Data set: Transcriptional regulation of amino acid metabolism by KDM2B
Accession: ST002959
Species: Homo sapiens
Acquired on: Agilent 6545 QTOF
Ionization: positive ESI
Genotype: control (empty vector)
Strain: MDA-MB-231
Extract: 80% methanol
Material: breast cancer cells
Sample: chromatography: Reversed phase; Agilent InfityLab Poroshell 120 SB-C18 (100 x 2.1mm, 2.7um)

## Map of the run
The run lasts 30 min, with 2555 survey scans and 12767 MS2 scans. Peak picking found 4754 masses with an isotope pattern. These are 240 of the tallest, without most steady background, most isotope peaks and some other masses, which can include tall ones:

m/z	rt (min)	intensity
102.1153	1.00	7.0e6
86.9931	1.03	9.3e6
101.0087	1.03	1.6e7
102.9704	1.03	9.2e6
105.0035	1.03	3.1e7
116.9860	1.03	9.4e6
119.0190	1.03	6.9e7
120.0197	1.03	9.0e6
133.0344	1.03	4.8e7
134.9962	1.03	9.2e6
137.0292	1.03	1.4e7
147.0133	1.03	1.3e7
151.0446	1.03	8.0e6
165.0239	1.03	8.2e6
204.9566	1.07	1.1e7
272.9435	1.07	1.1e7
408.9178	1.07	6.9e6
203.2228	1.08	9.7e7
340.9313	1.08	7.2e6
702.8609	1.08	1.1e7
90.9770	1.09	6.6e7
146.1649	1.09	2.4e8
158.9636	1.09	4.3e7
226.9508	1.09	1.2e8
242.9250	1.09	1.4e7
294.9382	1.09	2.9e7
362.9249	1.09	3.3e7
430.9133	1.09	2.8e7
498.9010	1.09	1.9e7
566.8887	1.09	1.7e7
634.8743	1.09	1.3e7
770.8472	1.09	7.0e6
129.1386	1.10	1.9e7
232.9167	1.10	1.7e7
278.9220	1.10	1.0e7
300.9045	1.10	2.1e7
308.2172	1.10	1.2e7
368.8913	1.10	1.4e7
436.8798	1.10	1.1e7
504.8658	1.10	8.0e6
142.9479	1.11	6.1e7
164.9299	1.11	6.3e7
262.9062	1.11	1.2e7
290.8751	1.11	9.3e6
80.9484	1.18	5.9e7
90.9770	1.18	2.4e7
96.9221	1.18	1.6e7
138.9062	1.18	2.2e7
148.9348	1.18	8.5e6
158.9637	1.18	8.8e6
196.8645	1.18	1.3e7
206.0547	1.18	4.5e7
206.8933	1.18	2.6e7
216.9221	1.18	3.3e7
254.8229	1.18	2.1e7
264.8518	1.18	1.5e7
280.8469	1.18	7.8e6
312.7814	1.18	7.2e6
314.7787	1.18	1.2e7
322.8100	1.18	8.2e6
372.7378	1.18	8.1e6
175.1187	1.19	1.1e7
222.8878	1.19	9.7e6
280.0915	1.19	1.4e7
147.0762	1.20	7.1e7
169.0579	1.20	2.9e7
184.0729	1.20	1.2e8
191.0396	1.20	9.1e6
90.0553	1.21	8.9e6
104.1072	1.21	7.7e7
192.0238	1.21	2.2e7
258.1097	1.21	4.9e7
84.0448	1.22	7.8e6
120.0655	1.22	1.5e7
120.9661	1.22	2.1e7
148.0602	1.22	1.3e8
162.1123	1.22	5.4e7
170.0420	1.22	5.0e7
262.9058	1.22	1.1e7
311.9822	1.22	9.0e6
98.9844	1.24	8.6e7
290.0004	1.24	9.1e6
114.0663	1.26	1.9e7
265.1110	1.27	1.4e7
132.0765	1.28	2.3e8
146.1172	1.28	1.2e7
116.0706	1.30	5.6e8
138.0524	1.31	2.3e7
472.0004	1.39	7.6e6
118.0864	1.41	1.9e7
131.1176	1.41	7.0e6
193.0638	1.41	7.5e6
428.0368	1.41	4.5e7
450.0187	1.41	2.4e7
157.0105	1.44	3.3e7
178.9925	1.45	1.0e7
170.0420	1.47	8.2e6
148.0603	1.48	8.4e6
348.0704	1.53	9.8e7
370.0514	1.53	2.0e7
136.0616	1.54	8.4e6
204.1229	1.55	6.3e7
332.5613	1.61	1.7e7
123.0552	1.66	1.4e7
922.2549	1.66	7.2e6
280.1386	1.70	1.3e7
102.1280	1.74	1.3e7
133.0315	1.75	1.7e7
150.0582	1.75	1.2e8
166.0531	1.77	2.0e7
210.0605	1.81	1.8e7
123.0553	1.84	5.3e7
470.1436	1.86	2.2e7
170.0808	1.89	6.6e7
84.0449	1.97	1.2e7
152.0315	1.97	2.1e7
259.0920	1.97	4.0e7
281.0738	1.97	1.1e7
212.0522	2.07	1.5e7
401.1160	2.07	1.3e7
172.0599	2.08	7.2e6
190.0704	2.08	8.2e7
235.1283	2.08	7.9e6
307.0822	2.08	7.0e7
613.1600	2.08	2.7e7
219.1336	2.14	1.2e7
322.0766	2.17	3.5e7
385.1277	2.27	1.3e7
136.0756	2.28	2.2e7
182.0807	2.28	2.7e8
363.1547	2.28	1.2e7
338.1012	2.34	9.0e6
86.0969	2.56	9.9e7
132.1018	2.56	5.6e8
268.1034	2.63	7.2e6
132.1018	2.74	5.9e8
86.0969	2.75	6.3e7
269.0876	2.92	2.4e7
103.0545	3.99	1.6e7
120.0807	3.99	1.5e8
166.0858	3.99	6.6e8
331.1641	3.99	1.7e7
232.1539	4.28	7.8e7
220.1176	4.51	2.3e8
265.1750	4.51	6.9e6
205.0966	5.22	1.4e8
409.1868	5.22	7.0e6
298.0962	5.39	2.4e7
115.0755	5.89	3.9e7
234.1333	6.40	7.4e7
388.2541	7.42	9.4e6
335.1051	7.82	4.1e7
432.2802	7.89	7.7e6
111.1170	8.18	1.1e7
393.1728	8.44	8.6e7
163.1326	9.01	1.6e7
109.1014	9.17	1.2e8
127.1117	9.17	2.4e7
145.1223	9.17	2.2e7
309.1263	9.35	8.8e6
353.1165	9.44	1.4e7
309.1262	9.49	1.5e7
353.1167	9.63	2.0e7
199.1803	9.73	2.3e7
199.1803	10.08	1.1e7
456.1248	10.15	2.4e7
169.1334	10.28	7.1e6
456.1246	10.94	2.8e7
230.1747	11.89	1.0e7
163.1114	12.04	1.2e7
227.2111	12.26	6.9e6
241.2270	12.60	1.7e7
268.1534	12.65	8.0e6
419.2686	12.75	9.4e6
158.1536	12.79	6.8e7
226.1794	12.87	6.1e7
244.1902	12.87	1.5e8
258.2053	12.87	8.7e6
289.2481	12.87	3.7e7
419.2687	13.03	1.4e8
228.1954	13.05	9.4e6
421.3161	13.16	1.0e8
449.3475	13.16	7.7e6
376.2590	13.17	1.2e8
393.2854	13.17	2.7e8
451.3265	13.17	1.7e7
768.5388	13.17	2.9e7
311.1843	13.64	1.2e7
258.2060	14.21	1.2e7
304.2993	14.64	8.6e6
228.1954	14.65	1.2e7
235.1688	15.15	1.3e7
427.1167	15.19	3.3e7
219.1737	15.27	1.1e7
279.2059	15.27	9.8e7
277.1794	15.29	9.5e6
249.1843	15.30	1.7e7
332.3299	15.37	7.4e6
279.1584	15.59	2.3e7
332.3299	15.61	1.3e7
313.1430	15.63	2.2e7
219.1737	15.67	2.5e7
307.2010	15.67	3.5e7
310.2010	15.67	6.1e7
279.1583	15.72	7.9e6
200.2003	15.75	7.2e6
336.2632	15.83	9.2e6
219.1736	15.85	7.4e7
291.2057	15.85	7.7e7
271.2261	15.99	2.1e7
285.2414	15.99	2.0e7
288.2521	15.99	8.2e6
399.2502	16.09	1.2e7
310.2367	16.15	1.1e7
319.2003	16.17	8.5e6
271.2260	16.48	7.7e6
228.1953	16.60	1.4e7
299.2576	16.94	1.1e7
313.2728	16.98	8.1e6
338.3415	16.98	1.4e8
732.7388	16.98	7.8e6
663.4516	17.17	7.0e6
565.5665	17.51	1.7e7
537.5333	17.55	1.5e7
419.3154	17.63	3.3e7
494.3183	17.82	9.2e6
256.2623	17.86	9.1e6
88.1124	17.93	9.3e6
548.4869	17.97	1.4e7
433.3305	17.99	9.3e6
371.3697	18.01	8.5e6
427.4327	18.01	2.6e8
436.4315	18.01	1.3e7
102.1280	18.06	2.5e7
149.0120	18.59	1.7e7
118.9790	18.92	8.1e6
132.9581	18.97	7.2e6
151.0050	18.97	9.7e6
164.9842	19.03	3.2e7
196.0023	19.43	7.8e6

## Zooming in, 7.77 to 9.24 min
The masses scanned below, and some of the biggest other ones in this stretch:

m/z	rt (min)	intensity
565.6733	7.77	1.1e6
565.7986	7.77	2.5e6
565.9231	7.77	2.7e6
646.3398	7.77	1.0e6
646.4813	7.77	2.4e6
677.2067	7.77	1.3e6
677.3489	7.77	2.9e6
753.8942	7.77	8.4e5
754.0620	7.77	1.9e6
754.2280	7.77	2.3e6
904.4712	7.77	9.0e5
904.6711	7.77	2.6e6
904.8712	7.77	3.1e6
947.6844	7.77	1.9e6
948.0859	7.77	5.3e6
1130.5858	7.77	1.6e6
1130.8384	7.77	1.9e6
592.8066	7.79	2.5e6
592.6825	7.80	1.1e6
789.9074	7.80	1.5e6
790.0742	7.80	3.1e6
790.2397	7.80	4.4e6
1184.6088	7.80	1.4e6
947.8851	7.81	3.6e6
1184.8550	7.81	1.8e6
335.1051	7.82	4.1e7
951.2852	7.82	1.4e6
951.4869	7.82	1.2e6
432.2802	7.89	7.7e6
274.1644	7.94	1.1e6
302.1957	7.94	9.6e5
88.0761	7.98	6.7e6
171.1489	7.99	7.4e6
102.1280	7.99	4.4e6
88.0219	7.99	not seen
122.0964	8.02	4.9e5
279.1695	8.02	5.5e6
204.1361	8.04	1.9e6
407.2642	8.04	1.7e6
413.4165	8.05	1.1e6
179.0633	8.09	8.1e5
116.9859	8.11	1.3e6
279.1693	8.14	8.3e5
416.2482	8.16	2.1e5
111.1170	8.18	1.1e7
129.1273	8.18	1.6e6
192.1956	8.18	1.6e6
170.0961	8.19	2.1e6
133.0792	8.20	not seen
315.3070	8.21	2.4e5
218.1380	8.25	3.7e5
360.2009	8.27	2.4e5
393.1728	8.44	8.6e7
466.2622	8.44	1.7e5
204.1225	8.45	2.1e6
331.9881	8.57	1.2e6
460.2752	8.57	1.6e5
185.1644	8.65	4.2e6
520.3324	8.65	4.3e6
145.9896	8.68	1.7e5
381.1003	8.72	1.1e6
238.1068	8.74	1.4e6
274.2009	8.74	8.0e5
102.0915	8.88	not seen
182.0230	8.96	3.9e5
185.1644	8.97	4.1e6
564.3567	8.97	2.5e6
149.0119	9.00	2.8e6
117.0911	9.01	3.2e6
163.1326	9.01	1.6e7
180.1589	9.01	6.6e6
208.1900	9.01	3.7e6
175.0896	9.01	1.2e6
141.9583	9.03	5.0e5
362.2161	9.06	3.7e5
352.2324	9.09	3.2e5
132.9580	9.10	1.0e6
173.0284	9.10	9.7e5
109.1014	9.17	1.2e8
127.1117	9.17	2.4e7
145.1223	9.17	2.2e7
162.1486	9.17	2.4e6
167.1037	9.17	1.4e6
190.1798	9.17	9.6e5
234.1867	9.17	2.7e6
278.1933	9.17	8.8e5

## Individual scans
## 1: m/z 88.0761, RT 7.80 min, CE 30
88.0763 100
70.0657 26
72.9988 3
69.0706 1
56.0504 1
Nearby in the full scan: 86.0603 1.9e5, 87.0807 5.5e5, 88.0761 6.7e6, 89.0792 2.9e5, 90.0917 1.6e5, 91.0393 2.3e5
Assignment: Ion formula C4H10NO+; adduct and structure open.
Structure candidates, most likely first:
- Diethanolamine, OCCNCCO as [M+H-H2O]+ (28%)
- 1,2-dimethylaziridin-2-ol, CN1CC1(C)O as [M+H]+ (5%)
- 2-(1-Aziridinyl)ethanol, OCCN1CC1 as [M+H]+ (4%)
- other (63%)
Fragment ions:
- 56.0504 = C3H6N+
- 70.0657 = C4H8N+
- 88.0763 = C4H10NO+ precursor

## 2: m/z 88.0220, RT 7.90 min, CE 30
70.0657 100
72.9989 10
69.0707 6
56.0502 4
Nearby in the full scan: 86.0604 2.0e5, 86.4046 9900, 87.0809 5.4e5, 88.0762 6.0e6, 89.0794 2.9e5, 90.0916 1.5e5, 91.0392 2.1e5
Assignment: Not annotated.

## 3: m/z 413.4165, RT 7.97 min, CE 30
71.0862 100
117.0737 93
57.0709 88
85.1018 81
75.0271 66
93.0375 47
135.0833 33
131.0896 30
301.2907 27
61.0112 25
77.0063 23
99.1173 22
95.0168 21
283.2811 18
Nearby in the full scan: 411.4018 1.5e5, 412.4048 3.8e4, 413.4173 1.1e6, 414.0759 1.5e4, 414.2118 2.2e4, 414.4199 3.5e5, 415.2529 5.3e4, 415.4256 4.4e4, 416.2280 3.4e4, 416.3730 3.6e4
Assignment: By mass alone: 99.1173 C7H15+, 85.1018 C6H13+, 71.0862 C5H11+.

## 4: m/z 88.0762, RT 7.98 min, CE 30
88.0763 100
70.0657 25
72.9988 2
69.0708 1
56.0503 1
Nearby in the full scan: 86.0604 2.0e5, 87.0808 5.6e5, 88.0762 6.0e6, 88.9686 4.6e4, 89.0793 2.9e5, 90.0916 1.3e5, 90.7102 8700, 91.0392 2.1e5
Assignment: Ion formula C4H10NO+; adduct and structure open.
Structure candidates, most likely first:
- Diethanolamine, OCCNCCO as [M+H-H2O]+ (28%)
- 1,2-dimethylaziridin-2-ol, CN1CC1(C)O as [M+H]+ (5%)
- 2-(1-Aziridinyl)ethanol, OCCN1CC1 as [M+H]+ (4%)
- other (63%)
Fragment ions:
- 56.0503 = C3H6N+
- 70.0657 = C4H8N+
- 88.0763 = C4H10NO+ precursor

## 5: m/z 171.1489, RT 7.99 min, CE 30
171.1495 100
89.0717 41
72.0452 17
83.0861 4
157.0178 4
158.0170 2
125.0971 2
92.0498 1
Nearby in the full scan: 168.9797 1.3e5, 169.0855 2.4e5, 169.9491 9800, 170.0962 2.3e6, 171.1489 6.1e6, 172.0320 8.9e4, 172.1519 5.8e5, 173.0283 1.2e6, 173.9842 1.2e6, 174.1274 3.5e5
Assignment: Ion C9H19N2O+, likely [M+H]+ of C9H18N2O; structure open.
Structure candidates for C9H18N2O [M+H]+, most likely first:
- 3-Cyclohexyl-1,1-dimethylurea, CN(C)C(=O)NC1CCCCC1 (14%)
- other (86%)
Fragment ions:
- 72.0452 = C3H6NO+
- 83.0861 = C6H11+
- 89.0717 = C3H9N2O+
- 171.1495 = C9H19N2O+ precursor

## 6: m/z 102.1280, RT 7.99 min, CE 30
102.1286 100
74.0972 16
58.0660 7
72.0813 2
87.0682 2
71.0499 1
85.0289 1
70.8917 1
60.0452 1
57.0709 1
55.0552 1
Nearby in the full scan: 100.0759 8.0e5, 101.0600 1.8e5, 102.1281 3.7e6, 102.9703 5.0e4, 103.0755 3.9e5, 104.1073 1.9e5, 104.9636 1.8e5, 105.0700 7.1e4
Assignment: Likely Triethylamine, CCN(CC)CC (C6H15N, [M+H]+). Likely class: Organonitrogen compounds.
Structure candidates for C6H15N [M+H]+, most likely first:
- Triethylamine, CCN(CC)CC (75%)
- other (25%)
Fragment ions:
- 55.0552 = C4H7+
- 57.0709 = C4H9+
- 58.0660 = C3H8N+
- 72.0813 = C4H10N+
- 74.0972 = C4H12N+
- 102.1286 = C6H16N+ precursor

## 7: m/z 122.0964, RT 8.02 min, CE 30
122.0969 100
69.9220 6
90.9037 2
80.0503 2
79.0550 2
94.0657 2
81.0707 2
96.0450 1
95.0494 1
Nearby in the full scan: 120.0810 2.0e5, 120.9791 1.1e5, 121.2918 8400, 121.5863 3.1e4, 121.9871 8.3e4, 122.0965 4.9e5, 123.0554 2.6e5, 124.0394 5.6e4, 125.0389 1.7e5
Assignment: Ion formula C8H12N+; adduct and structure open.

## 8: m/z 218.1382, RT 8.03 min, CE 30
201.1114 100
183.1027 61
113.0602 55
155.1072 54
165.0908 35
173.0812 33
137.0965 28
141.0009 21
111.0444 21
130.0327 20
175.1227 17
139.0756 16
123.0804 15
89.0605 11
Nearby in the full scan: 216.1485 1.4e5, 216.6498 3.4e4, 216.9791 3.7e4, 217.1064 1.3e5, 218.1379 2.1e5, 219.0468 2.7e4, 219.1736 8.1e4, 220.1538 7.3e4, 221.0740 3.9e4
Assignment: Ion C10H20NO4+, likely [M+NH4]+ of C10H16O4; structure open.
Structure candidates for C10H16O4 [M+NH4]+, most likely first:
- Camphoric acid, CC1(C(=O)O)CCC(C(=O)O)C1(C)C (37%)
- 5,7-dioxodecanoic acid, CCCC(=O)CC(=O)CCCC(=O)O (5%)
- 2-[1-(carboxymethyl)cyclohexyl]acetic acid, O=C(O)CC1(CC(=O)O)CCCCC1 (3%)
- other (55%)
Fragment ions:
- 89.0605 = C4H9O2+
- 111.0444 = C6H7O2+
- 113.0602 = C6H9O2+
- 123.0804 = C8H11O+
- 137.0965 = C9H13O+
- 139.0756 = C8H11O2+
- 155.1072 = C9H15O2+
- 165.0908 = C10H13O2+
- 173.0812 = C8H13O4+
- 183.1027 = C10H15O3+

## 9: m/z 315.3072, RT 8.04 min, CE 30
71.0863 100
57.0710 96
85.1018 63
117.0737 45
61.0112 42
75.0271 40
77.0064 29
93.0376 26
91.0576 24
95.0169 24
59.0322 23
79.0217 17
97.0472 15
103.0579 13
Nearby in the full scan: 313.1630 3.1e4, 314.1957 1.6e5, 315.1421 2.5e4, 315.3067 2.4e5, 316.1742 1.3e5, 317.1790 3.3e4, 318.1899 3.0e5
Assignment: By mass alone: 85.1018 C6H13+.

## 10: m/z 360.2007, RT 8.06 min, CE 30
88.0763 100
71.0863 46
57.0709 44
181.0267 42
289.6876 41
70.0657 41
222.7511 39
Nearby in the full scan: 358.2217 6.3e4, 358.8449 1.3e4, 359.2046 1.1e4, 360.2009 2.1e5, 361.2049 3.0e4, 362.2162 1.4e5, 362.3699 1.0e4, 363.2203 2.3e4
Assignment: Tentative composition C17H30NO7+.
Fragment ions:
- 57.0709 = C4H9+
- 70.0657 = C4H8N+
- 71.0863 = C5H11+
- 88.0763 = C4H10NO+

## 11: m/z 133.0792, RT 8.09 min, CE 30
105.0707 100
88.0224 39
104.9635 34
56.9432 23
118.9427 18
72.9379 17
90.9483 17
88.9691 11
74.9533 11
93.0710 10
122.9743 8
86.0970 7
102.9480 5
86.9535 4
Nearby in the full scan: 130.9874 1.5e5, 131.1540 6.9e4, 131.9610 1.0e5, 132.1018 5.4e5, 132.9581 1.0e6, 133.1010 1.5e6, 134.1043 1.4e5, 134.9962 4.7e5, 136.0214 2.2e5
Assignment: Tentative composition C5H13N2S+. Much of the strong signal is not assigned to this ion.

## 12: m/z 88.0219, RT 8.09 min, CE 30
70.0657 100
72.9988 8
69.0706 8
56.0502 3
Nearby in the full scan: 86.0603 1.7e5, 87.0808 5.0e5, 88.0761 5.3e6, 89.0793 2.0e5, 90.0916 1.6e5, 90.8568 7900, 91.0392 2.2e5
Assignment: Unknown.

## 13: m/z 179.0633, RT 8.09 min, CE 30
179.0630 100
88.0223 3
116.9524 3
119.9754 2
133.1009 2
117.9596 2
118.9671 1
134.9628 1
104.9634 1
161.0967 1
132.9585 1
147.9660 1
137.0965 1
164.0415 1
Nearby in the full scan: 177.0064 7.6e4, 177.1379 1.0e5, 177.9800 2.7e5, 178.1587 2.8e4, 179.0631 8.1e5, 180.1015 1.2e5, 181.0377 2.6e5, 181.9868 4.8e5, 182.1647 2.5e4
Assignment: Reads as inorganic or metal-containing ion. This scan alone may not settle the call.

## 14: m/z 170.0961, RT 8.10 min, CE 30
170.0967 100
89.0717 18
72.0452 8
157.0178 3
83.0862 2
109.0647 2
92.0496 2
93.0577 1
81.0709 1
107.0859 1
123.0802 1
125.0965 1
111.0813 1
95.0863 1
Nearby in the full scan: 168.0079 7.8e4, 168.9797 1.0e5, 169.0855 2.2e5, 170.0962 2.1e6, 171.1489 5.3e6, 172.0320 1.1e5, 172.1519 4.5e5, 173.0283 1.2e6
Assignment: Ion formula C12H12N+; adduct and structure open.

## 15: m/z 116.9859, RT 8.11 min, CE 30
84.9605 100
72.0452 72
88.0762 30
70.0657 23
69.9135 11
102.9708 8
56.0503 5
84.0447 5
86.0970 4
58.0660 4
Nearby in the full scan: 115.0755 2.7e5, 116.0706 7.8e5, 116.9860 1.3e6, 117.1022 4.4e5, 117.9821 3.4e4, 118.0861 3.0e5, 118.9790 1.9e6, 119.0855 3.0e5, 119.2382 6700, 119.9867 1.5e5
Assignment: Mass differences fit CH4O to 84.9605.

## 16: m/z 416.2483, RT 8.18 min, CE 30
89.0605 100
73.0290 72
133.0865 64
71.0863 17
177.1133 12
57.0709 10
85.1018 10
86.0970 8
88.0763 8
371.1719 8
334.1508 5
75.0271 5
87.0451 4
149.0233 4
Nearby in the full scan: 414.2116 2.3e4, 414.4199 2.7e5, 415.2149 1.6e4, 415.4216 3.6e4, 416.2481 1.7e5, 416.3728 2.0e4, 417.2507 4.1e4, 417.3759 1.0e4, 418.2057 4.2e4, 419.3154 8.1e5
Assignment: Ion C17H38NO10+, likely [M+NH4]+ of C17H34O10; structure open. Likely class: Carboxylic acids and derivatives.
Structure candidates for C17H34O10 [M+NH4]+, most likely first:
- O=COCCOCCOCCOCCOCCOCCOCCOCCO (in silico) (21%)
- other (79%)
Fragment ions:
- 57.0709 = C4H9+
- 71.0863 = C5H11+
- 73.0290 = C3H5O2+
- 85.1018 = C6H13+
- 87.0451 = C4H7O2+
- 89.0605 = C4H9O2+
- 133.0865 = C6H13O3+
- 149.0233 = C8H5O3+
- 177.1133 = C8H17O4+

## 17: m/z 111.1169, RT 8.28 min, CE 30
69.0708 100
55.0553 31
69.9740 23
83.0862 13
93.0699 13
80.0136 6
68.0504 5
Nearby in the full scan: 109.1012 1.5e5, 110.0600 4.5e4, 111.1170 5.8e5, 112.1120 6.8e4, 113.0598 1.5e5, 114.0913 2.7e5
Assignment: Ion formula C8H15+; adduct and structure open. This scan alone may not settle the call.
Fragment ions:
- 55.0553 = C4H7+
- 69.0708 = C5H9+
- 83.0862 = C6H11+

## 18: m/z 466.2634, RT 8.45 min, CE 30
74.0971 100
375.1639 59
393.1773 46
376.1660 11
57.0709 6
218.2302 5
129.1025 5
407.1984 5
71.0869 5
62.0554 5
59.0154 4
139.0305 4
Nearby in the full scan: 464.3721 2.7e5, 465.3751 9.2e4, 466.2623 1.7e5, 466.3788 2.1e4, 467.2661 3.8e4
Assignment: By mass alone: 129.1025 C6H13N2O+, 74.0971 C4H12N+.

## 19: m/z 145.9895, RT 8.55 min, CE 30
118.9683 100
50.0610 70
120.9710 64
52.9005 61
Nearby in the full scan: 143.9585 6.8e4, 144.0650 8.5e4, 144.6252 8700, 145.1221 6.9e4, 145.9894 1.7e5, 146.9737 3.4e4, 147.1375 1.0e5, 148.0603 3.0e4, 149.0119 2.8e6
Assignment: Reads as inorganic or metal-containing ion.

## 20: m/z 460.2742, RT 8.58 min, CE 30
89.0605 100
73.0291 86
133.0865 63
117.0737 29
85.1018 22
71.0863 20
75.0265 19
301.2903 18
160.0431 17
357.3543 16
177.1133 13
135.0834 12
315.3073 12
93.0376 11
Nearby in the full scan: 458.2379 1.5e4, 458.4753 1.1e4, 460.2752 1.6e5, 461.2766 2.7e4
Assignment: Likely O=C(O)CCOCCOCCOCCOCCOCCOCCOCCOCCO (C19H38O11, [M+NH4]+).
Structure candidates for C19H38O11 [M+NH4]+, most likely first:
- O=C(O)CCOCCOCCOCCOCCOCCOCCOCCOCCO (71%)
- other (29%)
Fragment ions:
- 71.0863 = C5H11+
- 73.0291 = C3H5O2+
- 85.1018 = C6H13+
- 89.0605 = C4H9O2+ from *CCOCCO
- 133.0865 = C6H13O3+ from *CCOCCOCCO
- 177.1133 = C8H17O4+ from *CCOCCOCCOCCO

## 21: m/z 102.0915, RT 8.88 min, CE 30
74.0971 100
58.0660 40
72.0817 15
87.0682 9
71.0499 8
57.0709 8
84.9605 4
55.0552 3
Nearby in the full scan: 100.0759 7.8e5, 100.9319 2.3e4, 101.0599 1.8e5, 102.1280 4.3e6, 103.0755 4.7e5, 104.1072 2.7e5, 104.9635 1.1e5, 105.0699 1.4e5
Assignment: Tentative composition C5H12NO+.
Fragment ions:
- 57.0709 = C4H9+
- 58.0660 = C3H8N+
- 71.0499 = C4H7O+
- 72.0817 = C4H10N+
- 74.0971 = C4H12N+

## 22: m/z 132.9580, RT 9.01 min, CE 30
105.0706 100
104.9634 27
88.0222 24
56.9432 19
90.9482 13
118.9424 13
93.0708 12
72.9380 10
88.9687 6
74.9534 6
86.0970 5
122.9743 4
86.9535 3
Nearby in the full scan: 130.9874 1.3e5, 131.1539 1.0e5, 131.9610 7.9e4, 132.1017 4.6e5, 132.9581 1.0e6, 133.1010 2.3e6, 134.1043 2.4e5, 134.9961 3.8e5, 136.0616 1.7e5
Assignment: No confident match or formula. The spectrum may be mixed.

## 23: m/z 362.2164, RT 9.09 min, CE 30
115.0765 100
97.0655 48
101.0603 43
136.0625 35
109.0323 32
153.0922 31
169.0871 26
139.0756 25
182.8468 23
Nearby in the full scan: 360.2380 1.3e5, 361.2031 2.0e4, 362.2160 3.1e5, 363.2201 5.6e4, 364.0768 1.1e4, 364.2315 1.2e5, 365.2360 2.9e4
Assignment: Tentative composition C17H32NO7+. This scan alone may not settle the call.
Structure candidates for C17H28O7 [M+NH4]+, most likely first:
- [6-oxo-6-(2-prop-2-enoyloxyethoxy)hexyl] 6-hydroxyhexanoate, C=CC(=O)OCCOC(=O)CCCCCOC(=O)CCCCCO (38%)
- other (62%)
Fragment ions:
- 97.0655 = C6H9O+
- 101.0603 = C5H9O2+
- 115.0765 = C6H11O2+
- 139.0756 = C8H11O2+
- 153.0922 = C9H13O2+
- 169.0871 = C9H13O3+

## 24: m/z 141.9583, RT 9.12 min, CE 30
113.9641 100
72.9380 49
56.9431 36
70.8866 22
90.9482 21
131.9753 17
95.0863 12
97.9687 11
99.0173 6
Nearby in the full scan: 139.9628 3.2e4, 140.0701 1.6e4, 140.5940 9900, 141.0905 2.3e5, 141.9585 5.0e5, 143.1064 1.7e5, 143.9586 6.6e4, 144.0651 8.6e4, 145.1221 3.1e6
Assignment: Reads as inorganic or metal-containing ion.

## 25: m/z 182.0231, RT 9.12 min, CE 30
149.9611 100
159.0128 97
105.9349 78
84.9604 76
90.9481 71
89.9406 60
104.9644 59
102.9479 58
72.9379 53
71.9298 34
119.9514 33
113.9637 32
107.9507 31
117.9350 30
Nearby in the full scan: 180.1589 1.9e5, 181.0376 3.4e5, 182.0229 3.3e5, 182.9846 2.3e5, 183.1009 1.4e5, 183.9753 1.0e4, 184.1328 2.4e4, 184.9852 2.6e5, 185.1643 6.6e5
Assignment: Reads as inorganic or metal-containing ion.

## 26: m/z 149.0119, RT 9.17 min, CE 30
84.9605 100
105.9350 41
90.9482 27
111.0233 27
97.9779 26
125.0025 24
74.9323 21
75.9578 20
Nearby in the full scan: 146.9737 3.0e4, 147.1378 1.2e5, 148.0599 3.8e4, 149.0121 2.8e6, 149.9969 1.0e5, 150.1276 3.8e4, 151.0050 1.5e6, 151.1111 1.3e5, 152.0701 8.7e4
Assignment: Reads as inorganic or metal-containing ion.

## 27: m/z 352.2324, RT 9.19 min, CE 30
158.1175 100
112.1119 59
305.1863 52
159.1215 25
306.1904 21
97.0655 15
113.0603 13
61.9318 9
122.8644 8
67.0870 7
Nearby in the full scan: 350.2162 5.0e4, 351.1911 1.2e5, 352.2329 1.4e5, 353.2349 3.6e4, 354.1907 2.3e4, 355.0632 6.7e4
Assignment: Tentative composition C16H34NO7+. This scan alone may not settle the call.
Fragment ions:
- 97.0655 = C6H9O+
- 112.1119 = C7H14N+
- 113.0603 = C6H9O2+
- 158.1175 = C8H16NO2+

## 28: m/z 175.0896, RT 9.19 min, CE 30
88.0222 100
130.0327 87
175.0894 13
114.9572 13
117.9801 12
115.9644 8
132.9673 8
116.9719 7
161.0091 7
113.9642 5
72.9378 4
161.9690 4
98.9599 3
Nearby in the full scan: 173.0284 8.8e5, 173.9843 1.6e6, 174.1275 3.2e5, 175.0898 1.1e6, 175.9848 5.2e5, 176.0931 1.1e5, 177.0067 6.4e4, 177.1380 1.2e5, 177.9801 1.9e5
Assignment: Ion C7H15N2OS+, likely [M+H]+ of C7H14N2OS; structure open.
Structure candidates for C7H14N2OS [M+H]+, most likely first:
- N,N-dimethylmorpholine-4-carbothioamide, CN(C)C(=S)N1CCOCC1 (37%)
- other (63%)
Fragment ions:
- 88.0222 = C3H6NS+
- 130.0327 = C5H8NOS+
- 175.0894 = C7H15N2OS+ precursor

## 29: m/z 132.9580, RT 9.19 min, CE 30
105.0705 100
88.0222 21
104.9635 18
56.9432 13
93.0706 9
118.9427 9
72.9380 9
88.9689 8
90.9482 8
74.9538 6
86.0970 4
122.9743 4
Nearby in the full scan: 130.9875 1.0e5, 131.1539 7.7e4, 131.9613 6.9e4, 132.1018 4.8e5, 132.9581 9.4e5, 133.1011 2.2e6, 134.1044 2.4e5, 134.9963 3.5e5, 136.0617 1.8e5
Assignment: No confident match or formula. The spectrum may be mixed.

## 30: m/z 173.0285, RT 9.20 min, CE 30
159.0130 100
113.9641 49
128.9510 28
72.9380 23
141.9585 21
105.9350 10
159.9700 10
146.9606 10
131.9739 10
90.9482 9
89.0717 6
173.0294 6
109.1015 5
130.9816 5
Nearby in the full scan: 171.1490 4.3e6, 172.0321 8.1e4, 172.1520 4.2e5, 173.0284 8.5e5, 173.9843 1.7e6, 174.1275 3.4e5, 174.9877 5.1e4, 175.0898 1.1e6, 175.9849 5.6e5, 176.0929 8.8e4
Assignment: Reads as inorganic or metal-containing ion.

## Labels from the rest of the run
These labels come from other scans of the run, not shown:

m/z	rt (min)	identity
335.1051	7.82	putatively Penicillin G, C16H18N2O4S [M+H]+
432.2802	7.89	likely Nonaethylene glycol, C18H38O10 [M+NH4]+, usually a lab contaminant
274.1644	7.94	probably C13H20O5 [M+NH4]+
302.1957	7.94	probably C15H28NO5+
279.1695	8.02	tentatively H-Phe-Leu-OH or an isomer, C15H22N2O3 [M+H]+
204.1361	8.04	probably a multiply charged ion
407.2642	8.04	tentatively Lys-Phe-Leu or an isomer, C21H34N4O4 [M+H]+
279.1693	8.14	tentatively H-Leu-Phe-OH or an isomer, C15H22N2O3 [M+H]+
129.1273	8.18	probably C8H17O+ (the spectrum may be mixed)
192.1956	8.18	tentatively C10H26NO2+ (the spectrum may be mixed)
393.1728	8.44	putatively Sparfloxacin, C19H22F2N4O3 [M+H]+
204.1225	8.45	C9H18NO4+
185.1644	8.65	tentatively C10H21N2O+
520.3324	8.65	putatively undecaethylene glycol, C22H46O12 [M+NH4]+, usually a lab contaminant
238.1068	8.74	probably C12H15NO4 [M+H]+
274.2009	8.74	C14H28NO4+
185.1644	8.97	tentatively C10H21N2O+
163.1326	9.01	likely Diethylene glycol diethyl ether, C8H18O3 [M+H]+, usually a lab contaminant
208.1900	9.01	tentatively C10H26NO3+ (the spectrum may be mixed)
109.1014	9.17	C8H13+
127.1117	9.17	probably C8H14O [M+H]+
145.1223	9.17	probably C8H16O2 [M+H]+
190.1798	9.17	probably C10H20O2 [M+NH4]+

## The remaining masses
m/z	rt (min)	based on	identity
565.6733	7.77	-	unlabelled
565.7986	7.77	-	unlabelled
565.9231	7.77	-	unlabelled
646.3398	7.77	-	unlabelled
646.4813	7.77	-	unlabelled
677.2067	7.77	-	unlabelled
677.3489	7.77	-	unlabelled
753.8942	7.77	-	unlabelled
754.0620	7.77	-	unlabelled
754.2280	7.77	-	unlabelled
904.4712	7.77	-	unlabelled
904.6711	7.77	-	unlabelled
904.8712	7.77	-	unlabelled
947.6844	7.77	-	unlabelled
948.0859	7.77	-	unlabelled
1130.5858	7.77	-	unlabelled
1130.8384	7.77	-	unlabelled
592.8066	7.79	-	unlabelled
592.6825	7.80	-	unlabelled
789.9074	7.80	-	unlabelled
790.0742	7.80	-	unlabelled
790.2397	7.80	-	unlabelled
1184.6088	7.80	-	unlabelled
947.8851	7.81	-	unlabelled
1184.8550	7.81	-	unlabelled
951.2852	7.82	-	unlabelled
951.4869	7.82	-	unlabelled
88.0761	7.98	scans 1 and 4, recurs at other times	C4H10NO+ (perhaps background, or a peak's tail)
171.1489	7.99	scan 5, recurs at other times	probably C9H18N2O [M+H]+ (perhaps background, or a peak's tail)
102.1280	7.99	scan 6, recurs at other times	likely Triethylamine, C6H15N [M+H]+, usually a lab contaminant (perhaps background, or a peak's tail)
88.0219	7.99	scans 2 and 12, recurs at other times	unlabelled (perhaps background, or a peak's tail)
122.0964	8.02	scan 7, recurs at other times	probably C8H12N+ (perhaps background, or a peak's tail)
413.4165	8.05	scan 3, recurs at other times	unlabelled (perhaps background, or a peak's tail)
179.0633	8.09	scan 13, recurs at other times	probably an inorganic or metal-containing ion (perhaps background, or a peak's tail)
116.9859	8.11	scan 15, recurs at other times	unlabelled (perhaps background, or a peak's tail)
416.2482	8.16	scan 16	probably C17H34O10 [M+NH4]+
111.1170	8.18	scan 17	probably C8H15+
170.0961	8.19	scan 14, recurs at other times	probably C12H12N+ (perhaps background, or a peak's tail)
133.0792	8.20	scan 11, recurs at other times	tentatively C5H13N2S+ (the spectrum may be mixed) (not in the survey scan, so doubtful) (perhaps background, or a peak's tail)
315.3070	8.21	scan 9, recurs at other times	unlabelled (perhaps background, or a peak's tail)
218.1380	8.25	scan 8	probably C10H16O4 [M+NH4]+
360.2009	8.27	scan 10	tentatively C17H30NO7+
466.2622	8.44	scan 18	unlabelled
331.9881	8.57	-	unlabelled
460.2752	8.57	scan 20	likely O=C(O)CCOCCOCCOCCOCCOCCOCCOCCOCCO, C19H38O11 [M+NH4]+, usually a lab contaminant
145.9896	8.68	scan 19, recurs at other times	probably an inorganic or metal-containing ion (perhaps background, or a peak's tail)
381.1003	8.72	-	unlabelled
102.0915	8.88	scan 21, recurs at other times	tentatively C5H12NO+ (not in the survey scan, so doubtful) (perhaps background, or a peak's tail)
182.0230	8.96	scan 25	probably an inorganic or metal-containing ion
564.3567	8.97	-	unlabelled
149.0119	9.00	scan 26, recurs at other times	probably an inorganic or metal-containing ion (perhaps background, or a peak's tail)
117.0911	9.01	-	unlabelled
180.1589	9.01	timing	probably [M+NH4]+ of the molecule that gives 163.1326 (likely Diethylene glycol diethyl ether), usually a lab contaminant
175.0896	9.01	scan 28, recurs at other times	probably C7H14N2OS [M+H]+ (perhaps background, or a peak's tail)
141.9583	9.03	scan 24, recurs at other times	probably an inorganic or metal-containing ion (perhaps background, or a peak's tail)
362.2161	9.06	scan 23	tentatively C17H32NO7+
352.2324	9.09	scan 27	tentatively C16H34NO7+
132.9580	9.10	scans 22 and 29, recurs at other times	unlabelled (perhaps background, or a peak's tail)
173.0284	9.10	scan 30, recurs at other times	probably an inorganic or metal-containing ion (perhaps background, or a peak's tail)
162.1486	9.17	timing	probably [M+NH4]+ of the molecule that gives 145.1223 (C8H16O2)
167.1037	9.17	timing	probably [M+Na]+ of the molecule that gives 145.1223 (C8H16O2)
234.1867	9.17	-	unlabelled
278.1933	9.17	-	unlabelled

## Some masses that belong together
- At 9.01 min, 2 masses probably come from one molecule, likely Diethylene glycol diethyl ether (C8H18O3), usually a lab contaminant: 163.1326 [M+H]+ and 180.1589 [M+NH4]+.
- At 9.17 min, 3 masses probably come from one molecule, C8H16O2: 145.1223 [M+H]+, 167.1037 [M+Na]+ and 162.1486 [M+NH4]+.